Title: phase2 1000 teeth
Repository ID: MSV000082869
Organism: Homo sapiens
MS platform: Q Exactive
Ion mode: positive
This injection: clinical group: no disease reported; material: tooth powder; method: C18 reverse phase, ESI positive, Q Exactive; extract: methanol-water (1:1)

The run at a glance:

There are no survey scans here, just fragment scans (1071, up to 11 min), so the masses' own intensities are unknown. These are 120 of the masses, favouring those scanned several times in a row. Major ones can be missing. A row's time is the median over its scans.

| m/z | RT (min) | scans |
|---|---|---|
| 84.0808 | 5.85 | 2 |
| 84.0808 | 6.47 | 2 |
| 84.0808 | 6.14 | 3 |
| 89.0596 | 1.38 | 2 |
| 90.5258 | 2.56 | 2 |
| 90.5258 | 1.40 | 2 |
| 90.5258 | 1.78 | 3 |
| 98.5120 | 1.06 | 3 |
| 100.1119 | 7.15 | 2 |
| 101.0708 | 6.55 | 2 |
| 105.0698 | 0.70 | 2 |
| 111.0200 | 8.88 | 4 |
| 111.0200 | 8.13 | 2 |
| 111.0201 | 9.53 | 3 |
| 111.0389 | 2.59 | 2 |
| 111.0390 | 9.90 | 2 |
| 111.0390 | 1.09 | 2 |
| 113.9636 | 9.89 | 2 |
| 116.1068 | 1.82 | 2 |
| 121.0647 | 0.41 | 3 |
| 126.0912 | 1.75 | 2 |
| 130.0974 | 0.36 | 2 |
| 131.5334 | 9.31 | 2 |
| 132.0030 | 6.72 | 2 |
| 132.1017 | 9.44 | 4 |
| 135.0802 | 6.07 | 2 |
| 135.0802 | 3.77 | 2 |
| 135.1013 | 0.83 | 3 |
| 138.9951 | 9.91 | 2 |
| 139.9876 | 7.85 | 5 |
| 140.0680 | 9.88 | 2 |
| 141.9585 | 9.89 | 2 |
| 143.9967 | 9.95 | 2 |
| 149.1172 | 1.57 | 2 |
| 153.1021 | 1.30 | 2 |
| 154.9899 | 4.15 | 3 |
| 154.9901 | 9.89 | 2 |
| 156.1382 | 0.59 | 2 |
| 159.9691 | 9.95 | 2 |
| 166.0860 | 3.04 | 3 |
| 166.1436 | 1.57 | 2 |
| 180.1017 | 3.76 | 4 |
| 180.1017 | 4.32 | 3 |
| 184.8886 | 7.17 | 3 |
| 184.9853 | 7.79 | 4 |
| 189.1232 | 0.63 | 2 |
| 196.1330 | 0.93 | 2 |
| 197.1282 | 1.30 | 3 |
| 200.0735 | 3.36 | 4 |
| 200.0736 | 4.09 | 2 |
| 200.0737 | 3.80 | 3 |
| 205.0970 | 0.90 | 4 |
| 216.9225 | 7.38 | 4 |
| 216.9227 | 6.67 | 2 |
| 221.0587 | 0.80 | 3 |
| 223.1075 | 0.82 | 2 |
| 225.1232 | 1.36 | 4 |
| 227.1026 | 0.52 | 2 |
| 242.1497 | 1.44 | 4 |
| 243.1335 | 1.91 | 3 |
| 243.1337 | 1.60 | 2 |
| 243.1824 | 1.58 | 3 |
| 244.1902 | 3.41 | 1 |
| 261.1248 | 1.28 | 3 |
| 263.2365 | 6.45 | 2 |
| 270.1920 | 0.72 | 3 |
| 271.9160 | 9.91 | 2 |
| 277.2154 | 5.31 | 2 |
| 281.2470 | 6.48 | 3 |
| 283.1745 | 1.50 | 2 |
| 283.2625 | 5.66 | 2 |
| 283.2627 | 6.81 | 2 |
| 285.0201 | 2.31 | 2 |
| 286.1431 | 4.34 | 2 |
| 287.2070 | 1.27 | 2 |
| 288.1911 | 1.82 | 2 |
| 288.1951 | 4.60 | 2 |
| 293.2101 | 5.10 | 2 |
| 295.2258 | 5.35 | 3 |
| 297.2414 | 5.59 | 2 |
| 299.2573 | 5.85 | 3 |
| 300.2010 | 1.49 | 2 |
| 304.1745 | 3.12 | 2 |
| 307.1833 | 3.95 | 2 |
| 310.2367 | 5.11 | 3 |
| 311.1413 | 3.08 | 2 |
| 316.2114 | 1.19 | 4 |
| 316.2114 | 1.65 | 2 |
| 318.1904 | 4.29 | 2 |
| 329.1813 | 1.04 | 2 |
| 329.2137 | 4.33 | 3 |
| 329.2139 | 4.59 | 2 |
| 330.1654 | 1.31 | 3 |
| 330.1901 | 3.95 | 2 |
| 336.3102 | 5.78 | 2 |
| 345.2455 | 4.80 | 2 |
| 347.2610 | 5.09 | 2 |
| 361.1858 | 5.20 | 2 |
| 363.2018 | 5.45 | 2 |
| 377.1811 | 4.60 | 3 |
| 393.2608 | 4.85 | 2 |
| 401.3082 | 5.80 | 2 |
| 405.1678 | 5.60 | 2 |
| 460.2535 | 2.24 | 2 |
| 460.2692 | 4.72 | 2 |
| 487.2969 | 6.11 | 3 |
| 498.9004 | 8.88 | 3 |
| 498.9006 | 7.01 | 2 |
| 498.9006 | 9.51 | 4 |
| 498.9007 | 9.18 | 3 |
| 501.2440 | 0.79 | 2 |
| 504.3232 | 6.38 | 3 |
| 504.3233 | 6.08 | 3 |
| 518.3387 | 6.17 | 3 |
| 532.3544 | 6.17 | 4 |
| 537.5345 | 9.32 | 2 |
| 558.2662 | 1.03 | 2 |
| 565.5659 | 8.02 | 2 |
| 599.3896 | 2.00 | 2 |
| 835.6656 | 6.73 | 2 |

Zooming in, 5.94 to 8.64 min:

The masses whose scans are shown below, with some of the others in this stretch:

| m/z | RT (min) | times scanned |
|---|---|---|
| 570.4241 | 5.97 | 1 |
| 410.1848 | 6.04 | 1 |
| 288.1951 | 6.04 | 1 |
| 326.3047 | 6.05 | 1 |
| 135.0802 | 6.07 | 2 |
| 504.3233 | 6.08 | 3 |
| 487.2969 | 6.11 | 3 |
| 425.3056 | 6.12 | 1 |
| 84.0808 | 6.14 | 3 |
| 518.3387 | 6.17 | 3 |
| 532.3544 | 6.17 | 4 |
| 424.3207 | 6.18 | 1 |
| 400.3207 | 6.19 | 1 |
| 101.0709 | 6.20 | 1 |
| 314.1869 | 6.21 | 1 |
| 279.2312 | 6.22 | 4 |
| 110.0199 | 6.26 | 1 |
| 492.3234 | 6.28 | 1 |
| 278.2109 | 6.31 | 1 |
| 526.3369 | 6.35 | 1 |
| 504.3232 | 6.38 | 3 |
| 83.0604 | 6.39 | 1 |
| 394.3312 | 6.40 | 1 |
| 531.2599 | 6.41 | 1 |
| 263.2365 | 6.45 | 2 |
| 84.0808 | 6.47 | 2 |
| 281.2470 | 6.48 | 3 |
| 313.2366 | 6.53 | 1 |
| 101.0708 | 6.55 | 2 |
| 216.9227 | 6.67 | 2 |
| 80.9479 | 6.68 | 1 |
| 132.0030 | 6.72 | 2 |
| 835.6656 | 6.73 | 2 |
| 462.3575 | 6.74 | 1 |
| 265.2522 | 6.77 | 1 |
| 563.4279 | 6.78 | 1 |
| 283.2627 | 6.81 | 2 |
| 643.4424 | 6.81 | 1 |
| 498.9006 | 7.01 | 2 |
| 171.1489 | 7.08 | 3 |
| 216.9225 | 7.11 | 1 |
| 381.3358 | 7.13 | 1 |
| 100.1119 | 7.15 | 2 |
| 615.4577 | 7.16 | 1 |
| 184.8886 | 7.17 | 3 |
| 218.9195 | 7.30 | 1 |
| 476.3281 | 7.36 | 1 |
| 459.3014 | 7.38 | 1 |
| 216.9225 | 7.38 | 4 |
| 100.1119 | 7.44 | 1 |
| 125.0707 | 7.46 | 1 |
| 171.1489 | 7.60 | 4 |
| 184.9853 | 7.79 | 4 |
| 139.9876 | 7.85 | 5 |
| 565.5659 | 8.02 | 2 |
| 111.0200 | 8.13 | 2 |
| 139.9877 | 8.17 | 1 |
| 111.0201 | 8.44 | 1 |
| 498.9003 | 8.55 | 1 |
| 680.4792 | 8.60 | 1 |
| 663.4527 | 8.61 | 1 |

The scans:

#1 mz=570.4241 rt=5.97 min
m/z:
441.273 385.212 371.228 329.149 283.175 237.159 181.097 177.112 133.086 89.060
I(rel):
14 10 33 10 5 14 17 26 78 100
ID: Best structure, with high confidence: Antioxidant 1024, CC(C)(C)c1cc(CCC(=O)NNC(=O)CCc2cc(C(C)(C)C)c(O)c(C(C)(C)C)c2)cc(C(C)(C)C)c1O (C34H52N2O4, [M+NH4]+).
Candidates for C34H52N2O4 [M+NH4]+, with the chance of each: Antioxidant 1024, CC(C)(C)c1cc(CCC(=O)NNC(=O)CCc2cc(C(C)(C)C)c(O)c(C(C)(C)C)c2)cc(C(C)(C)C)c1O, p=0.92; none of these, p=0.08
Peaks: 441.273 = C26H37N2O4+; 385.212 = C22H29N2O4+; 329.149 = C18H21N2O4+; 237.159 = C13H21N2O2+; 181.097 = C9H13N2O2+

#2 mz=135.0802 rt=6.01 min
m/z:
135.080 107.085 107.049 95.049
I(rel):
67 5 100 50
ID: Ion formula C9H11O+; adduct and structure open. Likely class: Phenol ethers.
Peaks: 135.080 = C9H11O+ precursor; 107.085 = C8H11+; 107.049 = C7H7O+; 95.049 = C6H7O+

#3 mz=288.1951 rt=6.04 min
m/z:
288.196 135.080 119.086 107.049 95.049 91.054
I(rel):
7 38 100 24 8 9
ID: Ion formula C18H26NO2+; adduct and structure open. Likely class: Benzene and substituted derivatives.
Peaks: 288.196 = C18H26NO2+ precursor; 135.080 = C9H11O+; 119.086 = C9H11+; 107.049 = C7H7O+; 95.049 = C6H7O+; 91.054 = C7H7+

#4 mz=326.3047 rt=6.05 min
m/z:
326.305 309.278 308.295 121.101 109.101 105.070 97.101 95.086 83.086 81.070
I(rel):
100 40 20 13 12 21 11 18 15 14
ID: [M+H]+ of NAE 18:1, C20H39NO2.
Peaks: 326.305 = C20H40NO2+ precursor; 309.278 = C20H37O2+; 308.295 = C20H38NO+; 121.101 = C9H13+; 109.101 = C8H13+; 105.070 = C8H9+; 97.101 = C7H13+; 95.086 = C7H11+; 83.086 = C6H11+; 81.070 = C6H9+

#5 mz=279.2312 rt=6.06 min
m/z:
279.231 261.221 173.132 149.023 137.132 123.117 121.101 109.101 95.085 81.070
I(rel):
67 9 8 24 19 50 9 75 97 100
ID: C18H30O2, seen as [M+H]+: FA 18:3. The chain is known only by its carbons and double bonds. Belongs to fatty acid.
Peaks: 279.231 = C18H31O2+ precursor; 261.221 = C18H29O+; 137.132 = C10H17+; 123.117 = C9H15+; 121.101 = C9H13+; 109.101 = C8H13+; 95.085 = C7H11+; 81.070 = C6H9+

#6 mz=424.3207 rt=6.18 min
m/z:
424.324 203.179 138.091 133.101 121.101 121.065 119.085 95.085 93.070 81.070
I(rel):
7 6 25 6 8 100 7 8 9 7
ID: Ion formula C28H42NO2+; adduct and structure open. Likely class: Phenols.
Peaks: 424.324 = C28H42NO2+ precursor; 203.179 = C15H23+; 138.091 = C8H12NO+; 133.101 = C10H13+; 121.101 = C9H13+; 121.065 = C8H9O+; 119.085 = C9H11+; 95.085 = C7H11+; 93.070 = C7H9+; 81.070 = C6H9+

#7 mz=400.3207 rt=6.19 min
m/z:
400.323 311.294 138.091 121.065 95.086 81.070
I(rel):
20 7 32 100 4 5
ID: [M+H]+ of FA 18:2 amide of tyramine, C26H41NO2; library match, given at the level the spectrum supports. The chain is known only by its carbons and double bonds. Class: N-acyl amide.
Peaks: 400.323 = C26H42NO2+ precursor; 138.091 = C8H12NO+; 121.065 = C8H9O+; 95.086 = C7H11+; 81.070 = C6H9+

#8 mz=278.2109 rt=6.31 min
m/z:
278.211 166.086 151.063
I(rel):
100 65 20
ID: Best structure, with high confidence: 2-Ethylhexyl 4-(dimethylamino)benzoate, CCCCC(CC)COC(=O)c1ccc(N(C)C)cc1 (C17H27NO2, [M+H]+). Likely class: Benzene and substituted derivatives.
Candidates for C17H27NO2 [M+H]+, with the chance of each: 2-Ethylhexyl 4-(dimethylamino)benzoate, CCCCC(CC)COC(=O)c1ccc(N(C)C)cc1, p=0.93; none of these, p=0.07
Peaks: 278.211 = C17H28NO2+ precursor; 166.086 = C9H12NO2+ from *OC(=O)c1ccc(N(C)C)cc1; 151.063 = C8H9NO2+•

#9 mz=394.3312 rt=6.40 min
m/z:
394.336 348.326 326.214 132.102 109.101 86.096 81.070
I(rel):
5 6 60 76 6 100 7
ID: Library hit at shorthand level: FA 18:2 amide of leucine | C24H43NO3 | [M+H]+. Double-bond position and branching are not determined. Belongs to N-acyl amide.
Peaks: 394.336 = C24H44NO3+ precursor; 132.102 = C6H14NO2+; 109.101 = C8H13+; 86.096 = C5H12N+; 81.070 = C6H9+

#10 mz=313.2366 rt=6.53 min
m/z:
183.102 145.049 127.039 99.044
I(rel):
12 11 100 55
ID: Likely formula C18H32O4 ([M+H]+, ion C18H33O4+). Likely class: Fatty Acyls.
Peaks: 183.102 = C10H15O3+; 145.049 = C6H9O4+; 127.039 = C6H7O3+; 99.044 = C5H7O2+

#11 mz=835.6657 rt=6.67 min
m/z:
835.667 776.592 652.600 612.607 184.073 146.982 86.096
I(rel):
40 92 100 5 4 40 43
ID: [M+Na]+ of SM 42:2;O2, C47H93N2O6P.
Peaks: 835.667 = C47H93N2NaO6P+ precursor; 776.592 = C44H84NNaO6P+; 146.982 = C2H5NaO4P+; 86.096 = C5H12N+

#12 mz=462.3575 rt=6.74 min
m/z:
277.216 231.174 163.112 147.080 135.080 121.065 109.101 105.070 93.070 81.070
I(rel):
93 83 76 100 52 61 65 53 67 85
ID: C28H48NO4+ fits the precursor's mass; [M+H]+ of C28H47NO4. Structure not assigned.
Peaks: 277.216 = C18H29O2+; 231.174 = C16H23O+; 163.112 = C11H15O+; 147.080 = C10H11O+; 135.080 = C9H11O+; 121.065 = C8H9O+; 109.101 = C8H13+; 105.070 = C8H9+; 93.070 = C7H9+; 81.070 = C6H9+

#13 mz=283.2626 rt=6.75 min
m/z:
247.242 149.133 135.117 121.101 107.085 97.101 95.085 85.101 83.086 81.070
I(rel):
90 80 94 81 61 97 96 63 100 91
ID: Ion formula C18H35O2+; adduct and structure open.
Peaks: 247.242 = C18H31+; 149.133 = C11H17+; 135.117 = C10H15+; 121.101 = C9H13+; 107.085 = C8H11+; 97.101 = C7H13+; 95.085 = C7H11+; 85.101 = C6H13+; 83.086 = C6H11+; 81.070 = C6H9+

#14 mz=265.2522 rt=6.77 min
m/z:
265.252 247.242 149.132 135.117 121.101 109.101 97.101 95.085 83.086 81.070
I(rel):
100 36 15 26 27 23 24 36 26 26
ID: Ion formula C18H33O+; adduct and structure open. Likely class: Fatty Acyls.
Peaks: 265.252 = C18H33O+ precursor; 247.242 = C18H31+; 149.132 = C11H17+; 135.117 = C10H15+; 121.101 = C9H13+; 109.101 = C8H13+; 97.101 = C7H13+; 95.085 = C7H11+; 83.086 = C6H11+; 81.070 = C6H9+

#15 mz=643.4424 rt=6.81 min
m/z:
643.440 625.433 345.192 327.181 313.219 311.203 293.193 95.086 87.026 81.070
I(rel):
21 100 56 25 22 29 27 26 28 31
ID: Tentative formulas, best first: C36H67O5S2+ 0.55. Top candidate: [M+H]+ of C36H66O5S2. Under C36H67O5S2+: assigned ions: 625.433 C36H65O4S2+, 345.192 C18H33O2S2+, 327.181 C18H31OS2+, 313.219 C18H33O2S+, 311.203 C18H31O2S+, 293.193 C18H29OS+, 95.086 C7H11+, 87.026 C4H7S+, 81.070 C6H9+. Neutral losses: H2O to 625.433.

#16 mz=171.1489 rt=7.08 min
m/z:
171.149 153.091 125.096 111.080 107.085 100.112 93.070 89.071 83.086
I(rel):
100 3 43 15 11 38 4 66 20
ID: Likely formula C9H18N2O ([M+H]+, ion C9H19N2O+).
Peaks: 171.149 = C9H19N2O+ precursor; 125.096 = C8H13O+; 111.080 = C7H11O+; 107.085 = C8H11+; 100.112 = C6H14N+; 93.070 = C7H9+; 89.071 = C3H9N2O+; 83.086 = C6H11+

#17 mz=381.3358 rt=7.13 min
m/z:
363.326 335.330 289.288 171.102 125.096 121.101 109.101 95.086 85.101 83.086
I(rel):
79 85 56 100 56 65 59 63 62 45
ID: Ion formula C24H45O3+; adduct and structure open.
Peaks: 363.326 = C24H43O2+; 335.330 = C23H43O+; 289.288 = C21H37+; 171.102 = C9H15O3+; 125.096 = C8H13O+; 121.101 = C9H13+; 109.101 = C8H13+; 95.086 = C7H11+; 85.101 = C6H13+; 83.086 = C6H11+

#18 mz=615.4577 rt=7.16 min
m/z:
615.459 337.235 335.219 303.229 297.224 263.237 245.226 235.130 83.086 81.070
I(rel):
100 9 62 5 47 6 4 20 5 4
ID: Likely formula C36H64O6 ([M+Na]+, ion C36H64NaO6+). Likely class: Fatty Acyls.
Peaks: 615.459 = C36H64NaO6+ precursor; 337.235 = C18H34NaO4+; 335.219 = C18H32NaO4+; 303.229 = C18H32NaO2+; 263.237 = C18H31O+; 245.226 = C18H29+; 235.130 = C12H20NaO3+; 83.086 = C6H11+; 81.070 = C6H9+

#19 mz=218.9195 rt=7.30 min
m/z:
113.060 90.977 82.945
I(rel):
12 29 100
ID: Best ion formula, uncertain: C3HCl2F3NaO2+.
Candidates for C3HCl2F3O2 [M+Na]+, with the chance of each: dichloromethyl 2,2,2-trifluoroacetate, O=C(OC(Cl)Cl)C(F)(F)F, p=0.36; none of these, p=0.64
Peaks: 82.945 = CHCl2+

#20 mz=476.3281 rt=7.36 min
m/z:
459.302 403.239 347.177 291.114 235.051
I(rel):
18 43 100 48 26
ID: [M+NH4]+ of C28H43O3P; best candidate, uncertain: bis(2,4-ditert-butylphenyl) hydrogen phosphite, CC(C)(C)c1ccc(OP(O)Oc2ccc(C(C)(C)C)cc2C(C)(C)C)c(C(C)(C)C)c1. Likely class: Benzene and substituted derivatives.
Candidates for C28H43O3P [M+NH4]+, with the chance of each: bis(2,4-ditert-butylphenyl) hydrogen phosphite, CC(C)(C)c1ccc(OP(O)Oc2ccc(C(C)(C)C)cc2C(C)(C)C)c(C(C)(C)C)c1, p=0.57; none of these, p=0.43
Peaks: 459.302 = C28H44O3P+; 403.239 = C24H36O3P+; 347.177 = C20H28O3P+; 291.114 = C16H20O3P+; 235.051 = C12H12O3P+

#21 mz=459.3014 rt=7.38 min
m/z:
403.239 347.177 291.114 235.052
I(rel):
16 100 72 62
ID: Appears at about the same time as scan 20, and together they fit one molecule, C28H43O3P, as [M+NH4]+ there and [M+H]+ here. The ion is then C28H44O3P+.
Candidates for C28H43O3P [M+H]+, with the chance of each: bis(2,4-ditert-butylphenyl) hydrogen phosphite, CC(C)(C)c1ccc(OP(O)Oc2ccc(C(C)(C)C)cc2C(C)(C)C)c(C(C)(C)C)c1, p=0.49; bis(3,5-ditert-butylphenyl) hydrogen phosphite, CC(C)(C)c1cc(OP(O)Oc2cc(C(C)(C)C)cc(C(C)(C)C)c2)cc(C(C)(C)C)c1, p=0.03; bis(3,4-ditert-butylphenyl) hydrogen phosphite, CC(C)(C)c1ccc(OP(O)Oc2ccc(C(C)(C)C)c(C(C)(C)C)c2)cc1C(C)(C)C, p=0.03; none of these, p=0.45
Peaks: 403.239 = C24H36O3P+; 347.177 = C20H28O3P+; 291.114 = C16H20O3P+; 235.052 = C12H12O3P+

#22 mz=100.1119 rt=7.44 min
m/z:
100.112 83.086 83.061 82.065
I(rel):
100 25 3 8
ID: Ion formula C6H14N+; adduct and structure open.
Peaks: 100.112 = C6H14N+ precursor; 83.086 = C6H11+

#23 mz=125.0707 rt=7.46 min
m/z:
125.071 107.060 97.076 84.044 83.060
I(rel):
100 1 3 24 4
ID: Ion formula C6H9N2O+; adduct and structure open.
Peaks: 125.071 = C6H9N2O+ precursor; 107.060 = C6H7N2+; 97.076 = C5H9N2+; 84.044 = C4H6NO+; 83.060 = C4H7N2+

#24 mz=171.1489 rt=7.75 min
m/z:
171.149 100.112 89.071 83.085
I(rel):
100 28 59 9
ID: Likely formula C9H18N2O ([M+H]+, ion C9H19N2O+).
Candidates for C9H18N2O [M+H]+, with the chance of each: 1-Cyclohexyl-3-ethylurea, CCNC(=O)NC1CCCCC1, p=0.24; 2-amino-N-cyclohexylpropanamide, CC(N)C(=O)NC1CCCCC1, p=0.07; none of these, p=0.69
Peaks: 171.149 = C9H19N2O+ precursor; 100.112 = C6H14N+; 89.071 = C3H9N2O+; 83.085 = C6H11+

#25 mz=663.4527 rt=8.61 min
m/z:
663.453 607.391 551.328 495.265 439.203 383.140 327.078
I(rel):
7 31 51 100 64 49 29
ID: [M+H]+ of Tris(2,4-di-tert-butylphenyl)phosphate (C42H63O4P); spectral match. CC(C)(C)c1ccc(OP(=O)(Oc2ccc(C(C)(C)C)cc2C(C)(C)C)Oc2ccc(C(C)(C)C)cc2C(C)(C)C)c(C(C)(C)C)c1. Class: Organic phosphoric acids and derivatives.
Peaks: 663.453 = C42H64O4P+ precursor; 607.391 = C38H56O4P+; 551.328 = C34H48O4P+; 495.265 = C30H40O4P+; 439.203 = C26H32O4P+; 383.140 = C22H24O4P+

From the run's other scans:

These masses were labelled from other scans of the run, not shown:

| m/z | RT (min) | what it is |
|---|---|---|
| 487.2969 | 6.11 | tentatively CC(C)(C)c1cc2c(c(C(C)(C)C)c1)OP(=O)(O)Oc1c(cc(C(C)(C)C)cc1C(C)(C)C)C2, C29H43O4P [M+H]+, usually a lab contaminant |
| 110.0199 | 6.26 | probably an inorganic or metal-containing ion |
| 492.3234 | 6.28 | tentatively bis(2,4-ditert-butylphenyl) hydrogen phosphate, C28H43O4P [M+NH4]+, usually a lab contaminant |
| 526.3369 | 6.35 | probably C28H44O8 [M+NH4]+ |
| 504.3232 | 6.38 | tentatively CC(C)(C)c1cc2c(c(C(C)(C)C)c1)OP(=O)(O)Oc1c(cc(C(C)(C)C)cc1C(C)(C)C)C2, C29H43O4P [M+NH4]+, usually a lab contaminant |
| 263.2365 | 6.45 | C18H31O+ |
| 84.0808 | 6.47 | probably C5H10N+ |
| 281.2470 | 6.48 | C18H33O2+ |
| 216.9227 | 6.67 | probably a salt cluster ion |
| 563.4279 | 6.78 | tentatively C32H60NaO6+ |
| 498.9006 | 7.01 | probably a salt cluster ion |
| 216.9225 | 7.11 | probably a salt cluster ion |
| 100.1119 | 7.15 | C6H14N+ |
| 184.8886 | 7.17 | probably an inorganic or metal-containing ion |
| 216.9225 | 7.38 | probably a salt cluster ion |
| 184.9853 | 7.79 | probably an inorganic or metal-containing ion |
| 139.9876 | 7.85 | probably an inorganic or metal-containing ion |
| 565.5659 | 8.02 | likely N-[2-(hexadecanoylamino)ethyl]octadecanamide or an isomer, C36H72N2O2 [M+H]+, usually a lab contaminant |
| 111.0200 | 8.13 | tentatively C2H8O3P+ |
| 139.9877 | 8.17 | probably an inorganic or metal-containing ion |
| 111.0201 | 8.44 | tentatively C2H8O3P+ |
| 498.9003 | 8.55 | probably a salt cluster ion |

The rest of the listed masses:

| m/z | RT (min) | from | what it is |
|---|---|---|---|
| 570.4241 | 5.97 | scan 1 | Antioxidant 1024, C34H52N2O4 [M+NH4]+, usually a lab contaminant |
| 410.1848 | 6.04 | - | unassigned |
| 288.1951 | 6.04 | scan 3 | C18H26NO2+ |
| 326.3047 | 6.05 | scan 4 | NAE 18:1, C20H39NO2 [M+H]+ |
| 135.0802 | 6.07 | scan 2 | C9H11O+ |
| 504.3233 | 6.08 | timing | probably [M+NH4]+ of the molecule that gives 487.2969 (C29H43O4P), usually a lab contaminant |
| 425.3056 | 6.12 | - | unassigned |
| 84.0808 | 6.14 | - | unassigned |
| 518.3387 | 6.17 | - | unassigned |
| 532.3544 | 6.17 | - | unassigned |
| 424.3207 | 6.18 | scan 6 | C28H42NO2+ |
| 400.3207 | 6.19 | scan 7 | putatively FA 18:2 amide of tyramine, C26H41NO2 [M+H]+ |
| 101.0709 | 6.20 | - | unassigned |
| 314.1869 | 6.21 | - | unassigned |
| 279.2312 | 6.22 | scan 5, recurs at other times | putatively FA 18:3, C18H30O2 [M+H]+ (perhaps background, or a peak's tail) |
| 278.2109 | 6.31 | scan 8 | 2-Ethylhexyl 4-(dimethylamino)benzoate, C17H27NO2 [M+H]+ |
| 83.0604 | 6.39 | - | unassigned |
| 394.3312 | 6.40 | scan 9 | putatively FA 18:2 amide of leucine, C24H43NO3 [M+H]+ |
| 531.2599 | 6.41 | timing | probably [M+2Na-H]+ of the molecule that gives 504.3232 (C29H43O4P), usually a lab contaminant |
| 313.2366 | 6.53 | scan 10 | probably C18H32O4 [M+H]+ |
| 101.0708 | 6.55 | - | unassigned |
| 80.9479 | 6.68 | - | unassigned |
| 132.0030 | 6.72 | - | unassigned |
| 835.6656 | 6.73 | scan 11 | SM 42:2;O2, C47H93N2O6P [M+Na]+ |
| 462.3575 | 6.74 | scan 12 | probably C28H47NO4 [M+H]+ |
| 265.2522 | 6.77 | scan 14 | C18H33O+ |
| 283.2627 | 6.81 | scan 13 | C18H35O2+ |
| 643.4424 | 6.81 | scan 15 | unassigned |
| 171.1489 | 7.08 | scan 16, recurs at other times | probably C9H18N2O [M+H]+ (perhaps background, or a peak's tail) |
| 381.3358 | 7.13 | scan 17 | C24H45O3+ |
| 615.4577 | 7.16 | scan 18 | probably C36H64O6 [M+Na]+ |
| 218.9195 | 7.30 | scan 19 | tentatively C3HCl2F3NaO2+ |
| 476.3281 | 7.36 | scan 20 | tentatively bis(2,4-ditert-butylphenyl) hydrogen phosphite, C28H43O3P [M+NH4]+, usually a lab contaminant |
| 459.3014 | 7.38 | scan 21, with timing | probably [M+H]+ of the molecule that gives 476.3281 (C28H43O3P), usually a lab contaminant |
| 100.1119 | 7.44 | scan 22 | C6H14N+ |
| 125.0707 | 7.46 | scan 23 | C6H9N2O+ |
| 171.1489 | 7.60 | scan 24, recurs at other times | probably C9H18N2O [M+H]+ (perhaps background, or a peak's tail) |
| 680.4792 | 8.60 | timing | probably [M+NH4]+ of the molecule that gives 663.4527 (putatively Tris(2,4-di-tert-butylphenyl)phosphate), usually a lab contaminant |
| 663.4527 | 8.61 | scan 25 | putatively Tris(2,4-di-tert-butylphenyl)phosphate, C42H63O4P [M+H]+, usually a lab contaminant |

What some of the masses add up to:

- At 6.11 min, 2 masses probably come from one molecule, tentatively CC(C)(C)c1cc2c(c(C(C)(C)C)c1)OP(=O)(O)Oc1c(cc(C(C)(C)C)cc1C(C)(C)C)C2 (C29H43O4P), usually a lab contaminant: 487.2969 [M+H]+ and 504.3233 [M+NH4]+.
- At 6.38 min, 2 masses probably come from one molecule, tentatively CC(C)(C)c1cc2c(c(C(C)(C)C)c1)OP(=O)(O)Oc1c(cc(C(C)(C)C)cc1C(C)(C)C)C2 (C29H43O4P), usually a lab contaminant: 504.3232 [M+NH4]+ and 531.2599 [M+2Na-H]+.
- At 7.36 min, 2 masses probably come from one molecule, tentatively bis(2,4-ditert-butylphenyl) hydrogen phosphite (C28H43O3P), usually a lab contaminant: 476.3281 [M+NH4]+ and 459.3014 [M+H]+.
- At 8.61 min, 2 masses probably come from one molecule, putatively Tris(2,4-di-tert-butylphenyl)phosphate (C42H63O4P), usually a lab contaminant: 663.4527 [M+H]+ and 680.4792 [M+NH4]+.